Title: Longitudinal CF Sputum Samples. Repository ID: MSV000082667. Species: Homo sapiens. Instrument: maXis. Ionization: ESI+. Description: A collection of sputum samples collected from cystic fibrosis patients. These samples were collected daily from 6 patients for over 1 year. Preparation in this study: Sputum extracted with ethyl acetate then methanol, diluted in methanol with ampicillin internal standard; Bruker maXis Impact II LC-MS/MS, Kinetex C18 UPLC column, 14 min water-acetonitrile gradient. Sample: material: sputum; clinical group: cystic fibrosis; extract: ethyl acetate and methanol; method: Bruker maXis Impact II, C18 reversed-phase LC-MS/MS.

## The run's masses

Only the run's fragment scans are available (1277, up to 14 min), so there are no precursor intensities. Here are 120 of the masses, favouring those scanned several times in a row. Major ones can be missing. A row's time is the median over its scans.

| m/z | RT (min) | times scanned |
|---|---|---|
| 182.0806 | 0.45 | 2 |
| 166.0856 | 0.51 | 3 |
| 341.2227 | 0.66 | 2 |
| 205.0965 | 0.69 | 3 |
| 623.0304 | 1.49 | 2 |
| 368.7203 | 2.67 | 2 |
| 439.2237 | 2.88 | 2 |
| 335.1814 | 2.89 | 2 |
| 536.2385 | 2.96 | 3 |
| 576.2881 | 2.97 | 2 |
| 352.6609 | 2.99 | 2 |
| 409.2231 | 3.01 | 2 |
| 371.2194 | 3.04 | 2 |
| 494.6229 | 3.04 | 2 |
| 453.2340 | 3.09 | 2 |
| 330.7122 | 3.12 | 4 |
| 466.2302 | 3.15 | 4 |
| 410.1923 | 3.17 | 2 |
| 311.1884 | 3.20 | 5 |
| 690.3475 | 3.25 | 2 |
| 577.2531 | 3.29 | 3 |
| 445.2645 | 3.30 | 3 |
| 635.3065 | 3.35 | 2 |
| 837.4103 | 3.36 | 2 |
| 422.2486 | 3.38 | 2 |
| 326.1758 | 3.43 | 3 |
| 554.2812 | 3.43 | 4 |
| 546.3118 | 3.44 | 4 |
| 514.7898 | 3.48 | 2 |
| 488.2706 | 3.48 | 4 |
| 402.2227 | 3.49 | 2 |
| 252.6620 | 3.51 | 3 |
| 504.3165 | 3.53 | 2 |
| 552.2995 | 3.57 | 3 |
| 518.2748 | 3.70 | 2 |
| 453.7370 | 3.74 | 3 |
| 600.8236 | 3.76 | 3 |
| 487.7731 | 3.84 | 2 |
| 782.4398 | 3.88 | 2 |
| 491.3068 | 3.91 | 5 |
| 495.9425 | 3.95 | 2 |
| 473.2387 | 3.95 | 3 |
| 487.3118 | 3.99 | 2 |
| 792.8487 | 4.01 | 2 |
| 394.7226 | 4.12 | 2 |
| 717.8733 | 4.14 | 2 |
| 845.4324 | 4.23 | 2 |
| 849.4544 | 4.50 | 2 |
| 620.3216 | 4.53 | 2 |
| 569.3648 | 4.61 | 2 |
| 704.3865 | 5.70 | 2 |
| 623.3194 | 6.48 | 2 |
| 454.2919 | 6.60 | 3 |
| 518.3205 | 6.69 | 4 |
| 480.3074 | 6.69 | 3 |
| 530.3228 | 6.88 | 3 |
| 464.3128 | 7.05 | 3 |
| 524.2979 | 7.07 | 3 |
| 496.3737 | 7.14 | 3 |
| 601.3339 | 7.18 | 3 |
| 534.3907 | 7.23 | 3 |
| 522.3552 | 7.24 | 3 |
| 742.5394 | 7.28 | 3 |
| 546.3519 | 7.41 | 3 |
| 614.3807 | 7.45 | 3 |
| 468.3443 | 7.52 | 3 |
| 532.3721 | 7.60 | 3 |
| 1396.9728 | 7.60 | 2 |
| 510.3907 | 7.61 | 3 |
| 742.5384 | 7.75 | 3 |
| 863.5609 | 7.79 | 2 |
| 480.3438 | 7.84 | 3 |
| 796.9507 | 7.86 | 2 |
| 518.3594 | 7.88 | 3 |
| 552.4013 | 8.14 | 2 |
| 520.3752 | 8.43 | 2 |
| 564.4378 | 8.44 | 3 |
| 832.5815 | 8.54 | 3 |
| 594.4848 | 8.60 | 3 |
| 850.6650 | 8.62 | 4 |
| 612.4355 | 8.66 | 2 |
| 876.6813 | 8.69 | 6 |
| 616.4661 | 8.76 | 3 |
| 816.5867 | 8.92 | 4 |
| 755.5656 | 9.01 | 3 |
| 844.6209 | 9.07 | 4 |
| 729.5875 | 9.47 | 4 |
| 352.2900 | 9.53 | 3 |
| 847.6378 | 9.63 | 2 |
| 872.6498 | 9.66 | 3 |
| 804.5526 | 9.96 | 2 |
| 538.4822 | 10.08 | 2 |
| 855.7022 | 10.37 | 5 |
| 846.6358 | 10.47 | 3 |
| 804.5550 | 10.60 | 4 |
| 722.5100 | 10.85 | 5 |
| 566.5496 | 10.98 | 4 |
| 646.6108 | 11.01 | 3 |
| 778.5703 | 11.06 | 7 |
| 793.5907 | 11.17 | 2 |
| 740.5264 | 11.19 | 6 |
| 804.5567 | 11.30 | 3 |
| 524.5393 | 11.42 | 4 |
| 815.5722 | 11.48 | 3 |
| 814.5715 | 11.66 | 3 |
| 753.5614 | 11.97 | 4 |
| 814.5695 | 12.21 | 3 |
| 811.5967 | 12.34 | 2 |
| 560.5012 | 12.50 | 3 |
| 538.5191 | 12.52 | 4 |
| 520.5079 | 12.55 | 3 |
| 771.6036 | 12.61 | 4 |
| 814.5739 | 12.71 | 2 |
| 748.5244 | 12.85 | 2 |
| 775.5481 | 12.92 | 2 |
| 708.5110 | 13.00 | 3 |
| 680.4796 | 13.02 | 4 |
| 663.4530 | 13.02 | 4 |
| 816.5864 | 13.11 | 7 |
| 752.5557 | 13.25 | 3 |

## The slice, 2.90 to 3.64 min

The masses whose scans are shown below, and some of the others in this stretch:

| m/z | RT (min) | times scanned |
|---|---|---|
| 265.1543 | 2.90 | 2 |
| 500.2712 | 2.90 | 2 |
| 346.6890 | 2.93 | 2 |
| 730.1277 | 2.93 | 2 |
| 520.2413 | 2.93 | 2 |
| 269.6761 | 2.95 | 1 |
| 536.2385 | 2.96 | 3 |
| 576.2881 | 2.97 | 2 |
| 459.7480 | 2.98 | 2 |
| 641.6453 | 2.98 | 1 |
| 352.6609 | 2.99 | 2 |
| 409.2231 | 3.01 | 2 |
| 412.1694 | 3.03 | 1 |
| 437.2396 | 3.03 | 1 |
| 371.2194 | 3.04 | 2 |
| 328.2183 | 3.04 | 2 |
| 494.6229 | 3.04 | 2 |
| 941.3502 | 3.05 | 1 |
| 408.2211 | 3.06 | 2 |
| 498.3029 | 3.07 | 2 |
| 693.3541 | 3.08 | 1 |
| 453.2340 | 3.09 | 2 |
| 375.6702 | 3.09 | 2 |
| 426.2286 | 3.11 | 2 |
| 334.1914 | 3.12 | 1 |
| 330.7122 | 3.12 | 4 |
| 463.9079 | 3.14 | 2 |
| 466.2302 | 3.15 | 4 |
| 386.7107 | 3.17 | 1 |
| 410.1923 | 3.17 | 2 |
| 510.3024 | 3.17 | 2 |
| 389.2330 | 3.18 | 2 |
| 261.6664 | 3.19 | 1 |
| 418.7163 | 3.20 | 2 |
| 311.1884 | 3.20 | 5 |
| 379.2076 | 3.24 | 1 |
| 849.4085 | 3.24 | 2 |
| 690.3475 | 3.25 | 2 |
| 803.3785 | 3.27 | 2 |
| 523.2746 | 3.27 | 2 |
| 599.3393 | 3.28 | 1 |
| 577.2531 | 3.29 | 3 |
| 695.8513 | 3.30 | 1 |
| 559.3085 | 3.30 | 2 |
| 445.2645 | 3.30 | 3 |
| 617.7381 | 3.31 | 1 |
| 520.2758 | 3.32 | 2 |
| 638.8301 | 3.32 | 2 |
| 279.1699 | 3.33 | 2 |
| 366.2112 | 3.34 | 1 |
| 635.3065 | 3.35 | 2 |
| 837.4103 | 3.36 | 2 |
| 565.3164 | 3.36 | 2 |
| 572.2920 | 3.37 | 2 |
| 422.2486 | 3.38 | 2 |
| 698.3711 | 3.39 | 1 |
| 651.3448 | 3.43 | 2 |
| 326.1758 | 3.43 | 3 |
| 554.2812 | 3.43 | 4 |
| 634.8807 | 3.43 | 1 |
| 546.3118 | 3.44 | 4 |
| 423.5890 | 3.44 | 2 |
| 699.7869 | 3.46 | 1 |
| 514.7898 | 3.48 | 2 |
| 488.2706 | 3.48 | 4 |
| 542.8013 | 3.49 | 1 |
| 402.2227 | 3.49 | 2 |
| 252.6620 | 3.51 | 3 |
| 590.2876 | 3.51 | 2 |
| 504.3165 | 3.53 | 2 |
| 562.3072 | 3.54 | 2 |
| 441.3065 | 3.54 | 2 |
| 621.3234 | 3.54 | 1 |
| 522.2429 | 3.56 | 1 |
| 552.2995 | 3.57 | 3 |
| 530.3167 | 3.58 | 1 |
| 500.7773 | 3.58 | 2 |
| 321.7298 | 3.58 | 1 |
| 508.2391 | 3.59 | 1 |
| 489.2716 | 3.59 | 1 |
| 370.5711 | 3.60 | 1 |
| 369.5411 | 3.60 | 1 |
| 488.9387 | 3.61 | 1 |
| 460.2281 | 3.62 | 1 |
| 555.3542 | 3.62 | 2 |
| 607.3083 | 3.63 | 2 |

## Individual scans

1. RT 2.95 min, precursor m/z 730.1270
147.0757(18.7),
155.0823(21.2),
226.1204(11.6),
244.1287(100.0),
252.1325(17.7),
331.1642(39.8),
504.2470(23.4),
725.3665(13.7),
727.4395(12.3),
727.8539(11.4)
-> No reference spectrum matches. No formula scored well. Small ions: 147.0757 C5H11N2O3+.

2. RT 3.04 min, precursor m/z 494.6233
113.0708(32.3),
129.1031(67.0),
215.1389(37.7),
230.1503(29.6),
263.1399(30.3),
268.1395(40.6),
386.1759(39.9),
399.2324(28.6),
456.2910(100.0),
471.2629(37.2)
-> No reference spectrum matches. No formula scored well. Small ions: 113.0708 C5H9N2O+.

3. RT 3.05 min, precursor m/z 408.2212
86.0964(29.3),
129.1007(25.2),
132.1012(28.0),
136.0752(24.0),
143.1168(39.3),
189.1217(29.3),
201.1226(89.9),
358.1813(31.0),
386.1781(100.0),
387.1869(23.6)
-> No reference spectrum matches. No formula scored well. Small ions: 136.0752 C8H10NO+, 86.0964 C5H12N+. Commonly read as 136.0752 (tyrosine immonium), 86.0964 (leucine or isoleucine immonium), though other structures fit.

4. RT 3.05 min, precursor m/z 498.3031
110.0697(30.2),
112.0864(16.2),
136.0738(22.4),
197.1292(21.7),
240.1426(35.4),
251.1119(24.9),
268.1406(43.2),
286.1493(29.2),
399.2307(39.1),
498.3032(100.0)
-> Likely formula C22H39N7O6 ([M+H]+, ion C22H40N7O6+). A better scan would help confirm this. Confidence 0.90.
Possible structures for C22H39N7O6 [M+H]+ (probability):
- CC(C)CC(NC(=O)C(CCCNC(=N)N)NC(=O)C1CCC(=O)N1)C(=O)NC(C(=O)O)C(C)C (in silico) (0.10)
- CCC(C)C(NC(=O)C(CCCNC(=N)N)NC(=O)C1CCC(=O)N1)C(=O)NC(C(=O)O)C(C)C (in silico) (0.04)
- not listed (0.86)
Peak formulas, by exact mass:
- 112.0864 = C5H10N3+
- 136.0738 = C6H8N4+•
- 240.1426 = C9H22NO6+
- 251.1119 = C11H15N4O3+
- 286.1493 = C11H20N5O4+
- 498.3032 = C22H40N7O6+ precursor

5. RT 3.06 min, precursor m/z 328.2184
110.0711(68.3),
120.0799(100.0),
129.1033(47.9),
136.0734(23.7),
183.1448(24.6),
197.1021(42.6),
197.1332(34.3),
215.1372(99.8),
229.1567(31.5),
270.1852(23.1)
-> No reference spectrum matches. No formula scored well. Small ions: 120.0799 C8H10N+. Commonly read as 120.0799 (phenylalanine immonium), though other structures fit.

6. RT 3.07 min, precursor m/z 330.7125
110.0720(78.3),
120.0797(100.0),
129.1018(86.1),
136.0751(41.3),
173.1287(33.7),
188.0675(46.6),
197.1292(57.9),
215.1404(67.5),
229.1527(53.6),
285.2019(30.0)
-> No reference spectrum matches. No formula scored well. Small ions: 129.1018 C6H13N2O+, 120.0797 C8H10N+. Commonly read as 120.0797 (phenylalanine immonium), though other structures fit.

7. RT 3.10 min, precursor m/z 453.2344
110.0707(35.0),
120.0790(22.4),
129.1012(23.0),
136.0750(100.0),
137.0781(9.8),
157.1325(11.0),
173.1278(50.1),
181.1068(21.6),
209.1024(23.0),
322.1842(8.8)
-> [M+H]+ of C21H32N4O7; a weak lead is CC(C)CC(NC(=O)C(N)CO)C(=O)NC(Cc1ccc(O)cc1)C(=O)NC(C)C(=O)O or something close to it. Confidence 0.52. Class: Polypeptides.
Possible structures for C21H32N4O7 [M+H]+ (probability):
- CC(C)CC(NC(=O)C(N)CO)C(=O)NC(Cc1ccc(O)cc1)C(=O)NC(C)C(=O)O (0.15)
- CCC(C)C(NC(=O)C(N)CO)C(=O)NC(Cc1ccc(O)cc1)C(=O)NC(C)C(=O)O (in silico) (0.04)
- not listed (0.81)
Peak formulas, by exact mass:
- 110.0707 = C5H8N3+
- 129.1012 = C6H13N2O+
- 136.0750 = C8H10NO+
- 157.1325 = C8H17N2O+
- 173.1278 = C8H17N2O2+
- 209.1024 = C9H13N4O2+
- 322.1842 = C14H28NO7+

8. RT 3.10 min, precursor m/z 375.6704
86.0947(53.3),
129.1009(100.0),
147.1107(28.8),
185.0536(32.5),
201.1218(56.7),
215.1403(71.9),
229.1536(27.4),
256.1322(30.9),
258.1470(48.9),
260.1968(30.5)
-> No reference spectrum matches. No formula scored well.

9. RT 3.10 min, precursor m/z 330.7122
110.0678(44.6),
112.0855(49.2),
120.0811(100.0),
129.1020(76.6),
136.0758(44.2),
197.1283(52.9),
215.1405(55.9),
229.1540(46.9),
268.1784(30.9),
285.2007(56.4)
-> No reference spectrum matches. No formula scored well. Small ions: 129.1020 C6H13N2O+.

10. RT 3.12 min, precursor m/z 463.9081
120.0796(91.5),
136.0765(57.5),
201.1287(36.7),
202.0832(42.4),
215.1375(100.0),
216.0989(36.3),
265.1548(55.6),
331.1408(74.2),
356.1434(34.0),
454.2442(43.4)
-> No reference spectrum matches. No formula scored well. Small ions: 120.0796 C8H10N+. Commonly read as 120.0796 (phenylalanine immonium), though other structures fit.

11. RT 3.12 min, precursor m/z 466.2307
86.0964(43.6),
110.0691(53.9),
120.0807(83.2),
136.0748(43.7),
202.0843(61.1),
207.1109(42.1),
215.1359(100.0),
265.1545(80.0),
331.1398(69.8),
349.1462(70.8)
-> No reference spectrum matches. No formula scored well. Small ions: 120.0807 C8H10N+, 86.0964 C5H12N+. Commonly read as 120.0807 (phenylalanine immonium), 86.0964 (leucine or isoleucine immonium), though other structures fit.

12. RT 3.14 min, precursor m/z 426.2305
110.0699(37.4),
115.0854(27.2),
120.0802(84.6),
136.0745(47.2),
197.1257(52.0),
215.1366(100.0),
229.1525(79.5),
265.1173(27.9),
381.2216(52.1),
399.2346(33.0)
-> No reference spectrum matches. No formula scored well. Small ions: 120.0802 C8H10N+, 115.0854 C5H11N2O+. Commonly read as 120.0802 (phenylalanine immonium), though other structures fit.

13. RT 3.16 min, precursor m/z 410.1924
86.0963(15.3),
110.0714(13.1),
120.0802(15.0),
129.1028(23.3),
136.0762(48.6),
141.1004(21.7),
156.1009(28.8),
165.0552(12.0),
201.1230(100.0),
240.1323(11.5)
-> [M+H]+ of C19H27N3O7; a weak lead is Leu-Asp-Tyr, CC(C)CC(N)C(=O)NC(CC(=O)O)C(=O)NC(Cc1ccc(O)cc1)C(=O)O or something close to it. Confidence 0.51. Class: Polypeptides.
Peak formulas, by exact mass:
- 86.0963 = C5H12N+
- 110.0714 = C5H8N3+
- 120.0802 = C8H10N+
- 156.1009 = C8H14NO2+
- 201.1230 = C9H17N2O3+
- 240.1323 = C11H18N3O3+

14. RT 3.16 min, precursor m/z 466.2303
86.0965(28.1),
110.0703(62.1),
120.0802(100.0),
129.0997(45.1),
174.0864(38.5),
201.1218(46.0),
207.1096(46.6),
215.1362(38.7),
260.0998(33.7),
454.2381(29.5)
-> Likely formula C21H31N5O7 ([M+H]+, ion C21H32N5O7+). A better scan would help confirm this. Confidence 0.85.
Possible structures for C21H31N5O7 [M+H]+ (probability):
- CC(C)C(NC(=O)C(Cc1ccccc1)NC(=O)C(CO)NC(=O)C(N)CC(N)=O)C(=O)O (in silico) (0.12)
- not listed (0.88)
Peak formulas, by exact mass:
- 86.0965 = C5H12N+
- 110.0703 = C5H8N3+
- 120.0802 = C8H10N+
- 174.0864 = C6H12N3O3+
- 201.1218 = C9H17N2O3+
- 260.0998 = C10H16N2O6+•

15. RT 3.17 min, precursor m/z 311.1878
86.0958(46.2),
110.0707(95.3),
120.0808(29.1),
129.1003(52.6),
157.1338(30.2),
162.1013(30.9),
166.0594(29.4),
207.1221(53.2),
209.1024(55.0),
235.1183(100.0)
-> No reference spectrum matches. No formula scored well. Small ions: 162.1013 C9H12N3+, 120.0808 C8H10N+, 110.0707 C5H8N3+, 86.0958 C5H12N+. Commonly read as 120.0808 (phenylalanine immonium), 110.0707 (histidine immonium), 86.0958 (leucine or isoleucine immonium), though other structures fit.

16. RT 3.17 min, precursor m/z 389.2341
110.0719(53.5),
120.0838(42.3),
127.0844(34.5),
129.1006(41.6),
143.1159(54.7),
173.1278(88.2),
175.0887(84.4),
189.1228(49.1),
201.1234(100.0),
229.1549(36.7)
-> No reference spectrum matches. No formula scored well. Small ions: 173.1278 C8H17N2O2+.

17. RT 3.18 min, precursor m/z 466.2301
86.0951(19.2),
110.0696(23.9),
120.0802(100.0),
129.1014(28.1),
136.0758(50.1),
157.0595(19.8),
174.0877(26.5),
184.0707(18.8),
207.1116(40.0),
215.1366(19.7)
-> Likely formula C21H31N5O7 ([M+H]+, ion C21H32N5O7+). Confidence 0.86.
Possible structures for C21H31N5O7 [M+H]+ (probability):
- CC(C)C(NC(=O)C(Cc1ccccc1)NC(=O)C(CO)NC(=O)C(N)CC(N)=O)C(=O)O (in silico) (0.15)
- not listed (0.85)
Peak formulas, by exact mass:
- 86.0951 = C5H12N+
- 120.0802 = C8H10N+
- 129.1014 = C6H13N2O+
- 136.0758 = C8H10NO+
- 157.0595 = C6H9N2O3+
- 207.1116 = C11H15N2O2+

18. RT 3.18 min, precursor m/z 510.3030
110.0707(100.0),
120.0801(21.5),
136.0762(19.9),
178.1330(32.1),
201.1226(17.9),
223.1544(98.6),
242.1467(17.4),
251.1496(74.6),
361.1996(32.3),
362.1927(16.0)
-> Likely formula C23H39N7O6 ([M+H]+, ion C23H40N7O6+). Confidence 0.85.
Peak formulas, by exact mass:
- 110.0707 = C5H8N3+
- 120.0801 = C8H10N+
- 178.1330 = C10H16N3+
- 201.1226 = C9H17N2O3+
- 223.1544 = C11H19N4O+
- 242.1467 = C9H18N6O2+•
- 251.1496 = C12H19N4O2+
- 362.1927 = C16H24N7O3+

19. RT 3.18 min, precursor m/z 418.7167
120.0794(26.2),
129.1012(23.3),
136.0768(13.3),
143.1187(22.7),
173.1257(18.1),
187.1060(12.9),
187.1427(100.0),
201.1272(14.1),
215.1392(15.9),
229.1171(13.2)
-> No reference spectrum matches. No formula scored well.

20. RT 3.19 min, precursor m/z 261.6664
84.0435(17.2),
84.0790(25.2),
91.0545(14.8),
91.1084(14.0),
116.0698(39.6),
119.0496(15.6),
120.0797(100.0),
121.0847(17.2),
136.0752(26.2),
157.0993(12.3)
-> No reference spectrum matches. No formula scored well.

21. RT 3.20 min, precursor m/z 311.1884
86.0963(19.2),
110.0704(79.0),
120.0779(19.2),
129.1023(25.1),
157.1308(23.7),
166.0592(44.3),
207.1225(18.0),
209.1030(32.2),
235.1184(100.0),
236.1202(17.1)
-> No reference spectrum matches. No formula scored well. Small ions: 129.1023 C6H13N2O+, 110.0704 C5H8N3+, 86.0963 C5H12N+. Commonly read as 110.0704 (histidine immonium), 86.0963 (leucine or isoleucine immonium), though other structures fit.

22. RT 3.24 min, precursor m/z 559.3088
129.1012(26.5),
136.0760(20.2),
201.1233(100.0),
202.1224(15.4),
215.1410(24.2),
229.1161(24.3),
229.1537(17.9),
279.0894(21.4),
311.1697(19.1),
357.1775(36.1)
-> Best ion formula, uncertain: C24H43N6O9+. A better scan would help confirm this. Confidence 0.66.
Peak formulas, by exact mass:
- 129.1012 = C6H13N2O+
- 136.0760 = C8H10NO+
- 201.1233 = C9H17N2O3+
- 202.1224 = C13H16NO+
- 229.1161 = C8H15N5O3+•
- 229.1537 = C11H21N2O3+
- 357.1775 = C17H27NO7+•

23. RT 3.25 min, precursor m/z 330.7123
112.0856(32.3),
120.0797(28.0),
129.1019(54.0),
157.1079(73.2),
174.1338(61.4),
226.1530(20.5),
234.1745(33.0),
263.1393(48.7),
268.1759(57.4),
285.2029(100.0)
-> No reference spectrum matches. No formula scored well. Small ions: 129.1019 C6H13N2O+, 120.0797 C8H10N+. Commonly read as 120.0797 (phenylalanine immonium), though other structures fit.

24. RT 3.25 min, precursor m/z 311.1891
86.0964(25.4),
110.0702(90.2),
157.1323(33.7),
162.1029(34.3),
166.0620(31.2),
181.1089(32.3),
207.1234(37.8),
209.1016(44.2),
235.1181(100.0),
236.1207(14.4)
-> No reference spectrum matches. No formula scored well. Small ions: 110.0702 C5H8N3+, 86.0964 C5H12N+. Commonly read as 110.0702 (histidine immonium), 86.0964 (leucine or isoleucine immonium), though other structures fit.

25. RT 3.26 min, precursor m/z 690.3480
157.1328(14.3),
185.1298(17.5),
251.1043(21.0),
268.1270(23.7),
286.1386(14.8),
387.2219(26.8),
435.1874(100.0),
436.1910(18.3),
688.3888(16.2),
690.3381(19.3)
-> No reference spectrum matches. No formula scored well. Small ions: 157.1328 C8H17N2O+.

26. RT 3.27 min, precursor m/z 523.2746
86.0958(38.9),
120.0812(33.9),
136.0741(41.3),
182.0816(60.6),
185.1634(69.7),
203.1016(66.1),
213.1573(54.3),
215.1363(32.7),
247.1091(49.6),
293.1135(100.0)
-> Likely formula C25H38N4O8 ([M+H]+, ion C25H39N4O8+). Confidence 0.94.
Peak formulas, by exact mass:
- 86.0958 = C5H12N+
- 120.0812 = C8H10N+
- 136.0741 = C6H8N4+•
- 185.1634 = C10H21N2O+
- 203.1016 = C8H15N2O4+
- 247.1091 = C16H13N3+•

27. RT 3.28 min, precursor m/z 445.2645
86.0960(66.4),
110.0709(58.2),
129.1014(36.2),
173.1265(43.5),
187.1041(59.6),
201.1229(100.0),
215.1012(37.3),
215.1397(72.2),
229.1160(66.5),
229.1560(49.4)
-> Best ion formula, uncertain: C20H37N4O7+. Confidence 0.59.
Peak formulas, by exact mass:
- 86.0960 = C5H12N+
- 110.0709 = C5H8N3+
- 129.1014 = C6H13N2O+
- 201.1229 = C9H17N2O3+
- 215.1012 = C9H15N2O4+
- 215.1397 = C13H17N3+•
- 229.1560 = C14H19N3+•

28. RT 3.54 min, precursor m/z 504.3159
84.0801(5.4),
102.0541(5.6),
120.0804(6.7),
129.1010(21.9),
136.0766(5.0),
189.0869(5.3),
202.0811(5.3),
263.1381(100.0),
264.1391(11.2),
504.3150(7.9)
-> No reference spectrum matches. No formula scored well. Small ions: 120.0804 C8H10N+, 102.0541 C4H8NO2+, 84.0801 C5H10N+.

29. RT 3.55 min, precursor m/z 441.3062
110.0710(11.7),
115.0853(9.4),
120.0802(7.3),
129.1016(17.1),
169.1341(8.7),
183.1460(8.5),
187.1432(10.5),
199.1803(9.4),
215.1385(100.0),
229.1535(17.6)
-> Best ion formula, uncertain: C22H41N4O5+. A better scan would help confirm this. Confidence 0.72.
Peak formulas, by exact mass:
- 110.0710 = C5H8N3+
- 115.0853 = C5H11N2O+
- 120.0802 = C8H10N+
- 129.1016 = C6H13N2O+
- 187.1432 = C9H19N2O2+
- 199.1803 = C11H23N2O+
- 215.1385 = C10H19N2O3+
- 229.1535 = C11H21N2O3+

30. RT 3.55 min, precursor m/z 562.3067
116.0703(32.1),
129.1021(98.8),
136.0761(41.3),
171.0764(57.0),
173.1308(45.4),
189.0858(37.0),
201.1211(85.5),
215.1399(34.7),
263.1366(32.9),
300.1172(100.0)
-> Best ion formula, uncertain: C24H44N5O10+. Confidence 0.60.
Peak formulas, by exact mass:
- 116.0703 = C5H10NO2+
- 129.1021 = C6H13N2O+
- 171.0764 = C7H11N2O3+
- 173.1308 = C13H17+
- 189.0858 = C7H13N2O4+
- 215.1399 = C13H17N3+•
- 300.1172 = C12H18N3O6+

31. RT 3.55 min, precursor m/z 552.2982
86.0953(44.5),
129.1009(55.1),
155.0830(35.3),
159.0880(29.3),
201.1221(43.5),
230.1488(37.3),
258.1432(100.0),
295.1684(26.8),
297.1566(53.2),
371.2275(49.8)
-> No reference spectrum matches. No formula scored well. Small ions: 86.0953 C5H12N+. Commonly read as 86.0953 (leucine or isoleucine immonium), though other structures fit.

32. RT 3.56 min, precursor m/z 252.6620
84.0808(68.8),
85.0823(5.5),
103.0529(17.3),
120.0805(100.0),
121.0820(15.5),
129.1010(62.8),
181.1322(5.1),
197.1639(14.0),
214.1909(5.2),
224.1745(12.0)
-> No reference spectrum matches. No formula scored well.

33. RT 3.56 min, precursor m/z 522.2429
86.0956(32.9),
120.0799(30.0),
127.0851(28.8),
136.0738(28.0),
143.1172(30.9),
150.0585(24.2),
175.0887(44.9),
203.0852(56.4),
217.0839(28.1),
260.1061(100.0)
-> Best ion formula, uncertain: C21H40N5O6S2+. Confidence 0.69.
Peak formulas, by exact mass:
- 86.0956 = C5H12N+
- 120.0799 = C8H10N+
- 136.0738 = C6H8N4+•
- 143.1172 = C7H15N2O+
- 150.0585 = C5H12NO2S+
- 175.0887 = C7H15N2OS+
- 203.0852 = C16H11+

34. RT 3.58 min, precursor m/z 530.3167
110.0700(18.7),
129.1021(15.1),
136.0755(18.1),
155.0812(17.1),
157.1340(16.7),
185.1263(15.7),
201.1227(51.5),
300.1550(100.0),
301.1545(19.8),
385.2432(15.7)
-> Best ion formula, uncertain: C24H44N5O8+. Confidence 0.51.
Peak formulas, by exact mass:
- 110.0700 = C5H8N3+
- 129.1021 = C6H13N2O+
- 136.0755 = C8H10NO+
- 155.0812 = C7H11N2O2+
- 201.1227 = C9H17N2O3+
- 300.1550 = C13H22N3O5+
- 385.2432 = C18H33N4O5+

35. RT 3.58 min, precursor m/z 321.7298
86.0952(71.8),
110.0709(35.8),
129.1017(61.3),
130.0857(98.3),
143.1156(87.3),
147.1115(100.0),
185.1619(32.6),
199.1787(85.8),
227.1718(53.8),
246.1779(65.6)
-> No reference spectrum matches. No formula scored well. Small ions: 110.0709 C5H8N3+. Commonly read as 110.0709 (histidine immonium), though other structures fit.

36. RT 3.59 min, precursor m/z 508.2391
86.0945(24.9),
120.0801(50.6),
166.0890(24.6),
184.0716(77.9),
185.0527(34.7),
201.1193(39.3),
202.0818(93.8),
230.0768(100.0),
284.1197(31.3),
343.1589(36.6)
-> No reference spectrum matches. No formula scored well. Small ions: 120.0801 C8H10N+. Commonly read as 120.0801 (phenylalanine immonium), though other structures fit.

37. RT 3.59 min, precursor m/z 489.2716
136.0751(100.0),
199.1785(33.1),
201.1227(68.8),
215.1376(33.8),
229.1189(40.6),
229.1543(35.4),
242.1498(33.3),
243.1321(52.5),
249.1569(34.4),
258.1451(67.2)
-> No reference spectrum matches. No formula scored well. Small ions: 136.0751 C8H10NO+. Commonly read as 136.0751 (tyrosine immonium), though other structures fit.

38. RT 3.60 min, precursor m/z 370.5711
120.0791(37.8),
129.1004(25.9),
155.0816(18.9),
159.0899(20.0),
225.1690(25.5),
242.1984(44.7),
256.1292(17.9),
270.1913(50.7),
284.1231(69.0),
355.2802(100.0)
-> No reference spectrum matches. No formula scored well.

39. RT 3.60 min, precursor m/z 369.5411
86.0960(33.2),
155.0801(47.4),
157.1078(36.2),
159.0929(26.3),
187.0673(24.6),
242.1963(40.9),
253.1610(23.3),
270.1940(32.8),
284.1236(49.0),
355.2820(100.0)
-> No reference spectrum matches. No formula scored well. Small ions: 86.0960 C5H12N+. Commonly read as 86.0960 (leucine or isoleucine immonium), though other structures fit.

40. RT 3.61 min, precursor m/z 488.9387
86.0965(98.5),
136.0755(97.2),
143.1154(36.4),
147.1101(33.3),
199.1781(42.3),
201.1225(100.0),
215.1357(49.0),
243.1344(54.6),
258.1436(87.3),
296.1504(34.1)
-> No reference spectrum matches. No formula scored well. Small ions: 136.0755 C8H10NO+, 86.0965 C5H12N+. Commonly read as 136.0755 (tyrosine immonium), 86.0965 (leucine or isoleucine immonium), though other structures fit.

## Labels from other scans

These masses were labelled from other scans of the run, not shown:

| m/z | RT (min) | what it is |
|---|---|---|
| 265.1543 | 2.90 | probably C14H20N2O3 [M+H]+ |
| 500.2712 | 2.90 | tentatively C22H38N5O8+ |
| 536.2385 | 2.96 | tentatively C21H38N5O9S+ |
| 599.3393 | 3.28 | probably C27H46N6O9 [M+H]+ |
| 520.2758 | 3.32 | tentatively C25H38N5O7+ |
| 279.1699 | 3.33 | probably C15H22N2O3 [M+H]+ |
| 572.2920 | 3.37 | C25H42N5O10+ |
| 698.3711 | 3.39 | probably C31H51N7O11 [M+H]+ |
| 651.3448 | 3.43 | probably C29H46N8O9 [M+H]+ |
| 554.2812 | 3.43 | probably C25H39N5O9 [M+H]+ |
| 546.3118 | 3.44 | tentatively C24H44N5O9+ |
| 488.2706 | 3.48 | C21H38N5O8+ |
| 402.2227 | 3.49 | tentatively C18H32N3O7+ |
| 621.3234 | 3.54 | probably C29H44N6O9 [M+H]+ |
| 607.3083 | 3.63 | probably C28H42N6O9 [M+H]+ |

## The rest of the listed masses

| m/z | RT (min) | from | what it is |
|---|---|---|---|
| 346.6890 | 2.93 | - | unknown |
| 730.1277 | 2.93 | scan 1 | unknown |
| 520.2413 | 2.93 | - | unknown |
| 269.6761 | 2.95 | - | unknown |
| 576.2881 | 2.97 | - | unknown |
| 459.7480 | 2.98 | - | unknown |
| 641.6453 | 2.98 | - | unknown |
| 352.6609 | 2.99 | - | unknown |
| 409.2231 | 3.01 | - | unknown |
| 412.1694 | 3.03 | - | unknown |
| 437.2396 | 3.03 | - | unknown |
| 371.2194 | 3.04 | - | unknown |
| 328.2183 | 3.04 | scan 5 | unknown |
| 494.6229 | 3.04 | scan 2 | unknown |
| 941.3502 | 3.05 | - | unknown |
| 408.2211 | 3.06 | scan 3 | unknown |
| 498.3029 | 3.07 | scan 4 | probably C22H39N7O6 [M+H]+ |
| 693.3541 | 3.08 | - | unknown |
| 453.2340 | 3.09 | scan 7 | tentatively CC(C)CC(NC(=O)C(N)CO)C(=O)NC(Cc1ccc(O)cc1)C(=O)NC(C)C(=O)O or an isomer, C21H32N4O7 [M+H]+ |
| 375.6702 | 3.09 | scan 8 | unknown |
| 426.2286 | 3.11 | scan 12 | unknown |
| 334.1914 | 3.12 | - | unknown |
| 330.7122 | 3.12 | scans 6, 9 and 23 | unknown |
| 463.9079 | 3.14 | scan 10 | unknown |
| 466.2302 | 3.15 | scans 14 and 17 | probably C21H31N5O7 [M+H]+ |
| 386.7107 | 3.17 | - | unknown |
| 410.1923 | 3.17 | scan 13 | tentatively Leu-Asp-Tyr or an isomer, C19H27N3O7 [M+H]+ |
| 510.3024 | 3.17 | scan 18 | probably C23H39N7O6 [M+H]+ |
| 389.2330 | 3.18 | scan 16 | unknown |
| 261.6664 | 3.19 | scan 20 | unknown |
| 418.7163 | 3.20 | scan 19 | unknown |
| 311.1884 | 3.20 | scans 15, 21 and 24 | unknown |
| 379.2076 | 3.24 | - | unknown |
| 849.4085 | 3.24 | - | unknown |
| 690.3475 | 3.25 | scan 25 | unknown |
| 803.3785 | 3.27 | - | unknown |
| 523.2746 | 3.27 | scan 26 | probably C25H38N4O8 [M+H]+ |
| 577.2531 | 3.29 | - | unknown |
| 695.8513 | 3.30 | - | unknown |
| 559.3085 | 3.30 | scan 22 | tentatively C24H43N6O9+ |
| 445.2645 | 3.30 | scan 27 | tentatively C20H37N4O7+ |
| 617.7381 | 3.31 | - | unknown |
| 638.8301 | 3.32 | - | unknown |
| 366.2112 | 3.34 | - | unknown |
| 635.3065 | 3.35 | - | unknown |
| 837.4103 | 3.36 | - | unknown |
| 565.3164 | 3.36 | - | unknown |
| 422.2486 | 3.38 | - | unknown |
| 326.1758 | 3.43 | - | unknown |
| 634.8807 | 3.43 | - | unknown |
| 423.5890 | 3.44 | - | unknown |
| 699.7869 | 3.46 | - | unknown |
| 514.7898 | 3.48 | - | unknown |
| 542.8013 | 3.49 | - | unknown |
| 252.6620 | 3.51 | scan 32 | unknown |
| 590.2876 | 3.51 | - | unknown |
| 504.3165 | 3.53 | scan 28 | unknown |
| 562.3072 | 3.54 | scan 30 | tentatively C24H44N5O10+ |
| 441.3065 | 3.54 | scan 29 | tentatively C22H41N4O5+ |
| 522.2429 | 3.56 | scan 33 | tentatively C21H40N5O6S2+ |
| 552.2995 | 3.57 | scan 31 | unknown |
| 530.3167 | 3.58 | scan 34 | tentatively C24H44N5O8+ |
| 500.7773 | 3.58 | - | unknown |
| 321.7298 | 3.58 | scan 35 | unknown |
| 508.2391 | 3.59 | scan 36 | unknown |
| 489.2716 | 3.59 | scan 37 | unknown |
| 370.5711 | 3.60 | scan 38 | unknown |
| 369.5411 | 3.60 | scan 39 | unknown |
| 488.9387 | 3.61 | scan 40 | unknown |
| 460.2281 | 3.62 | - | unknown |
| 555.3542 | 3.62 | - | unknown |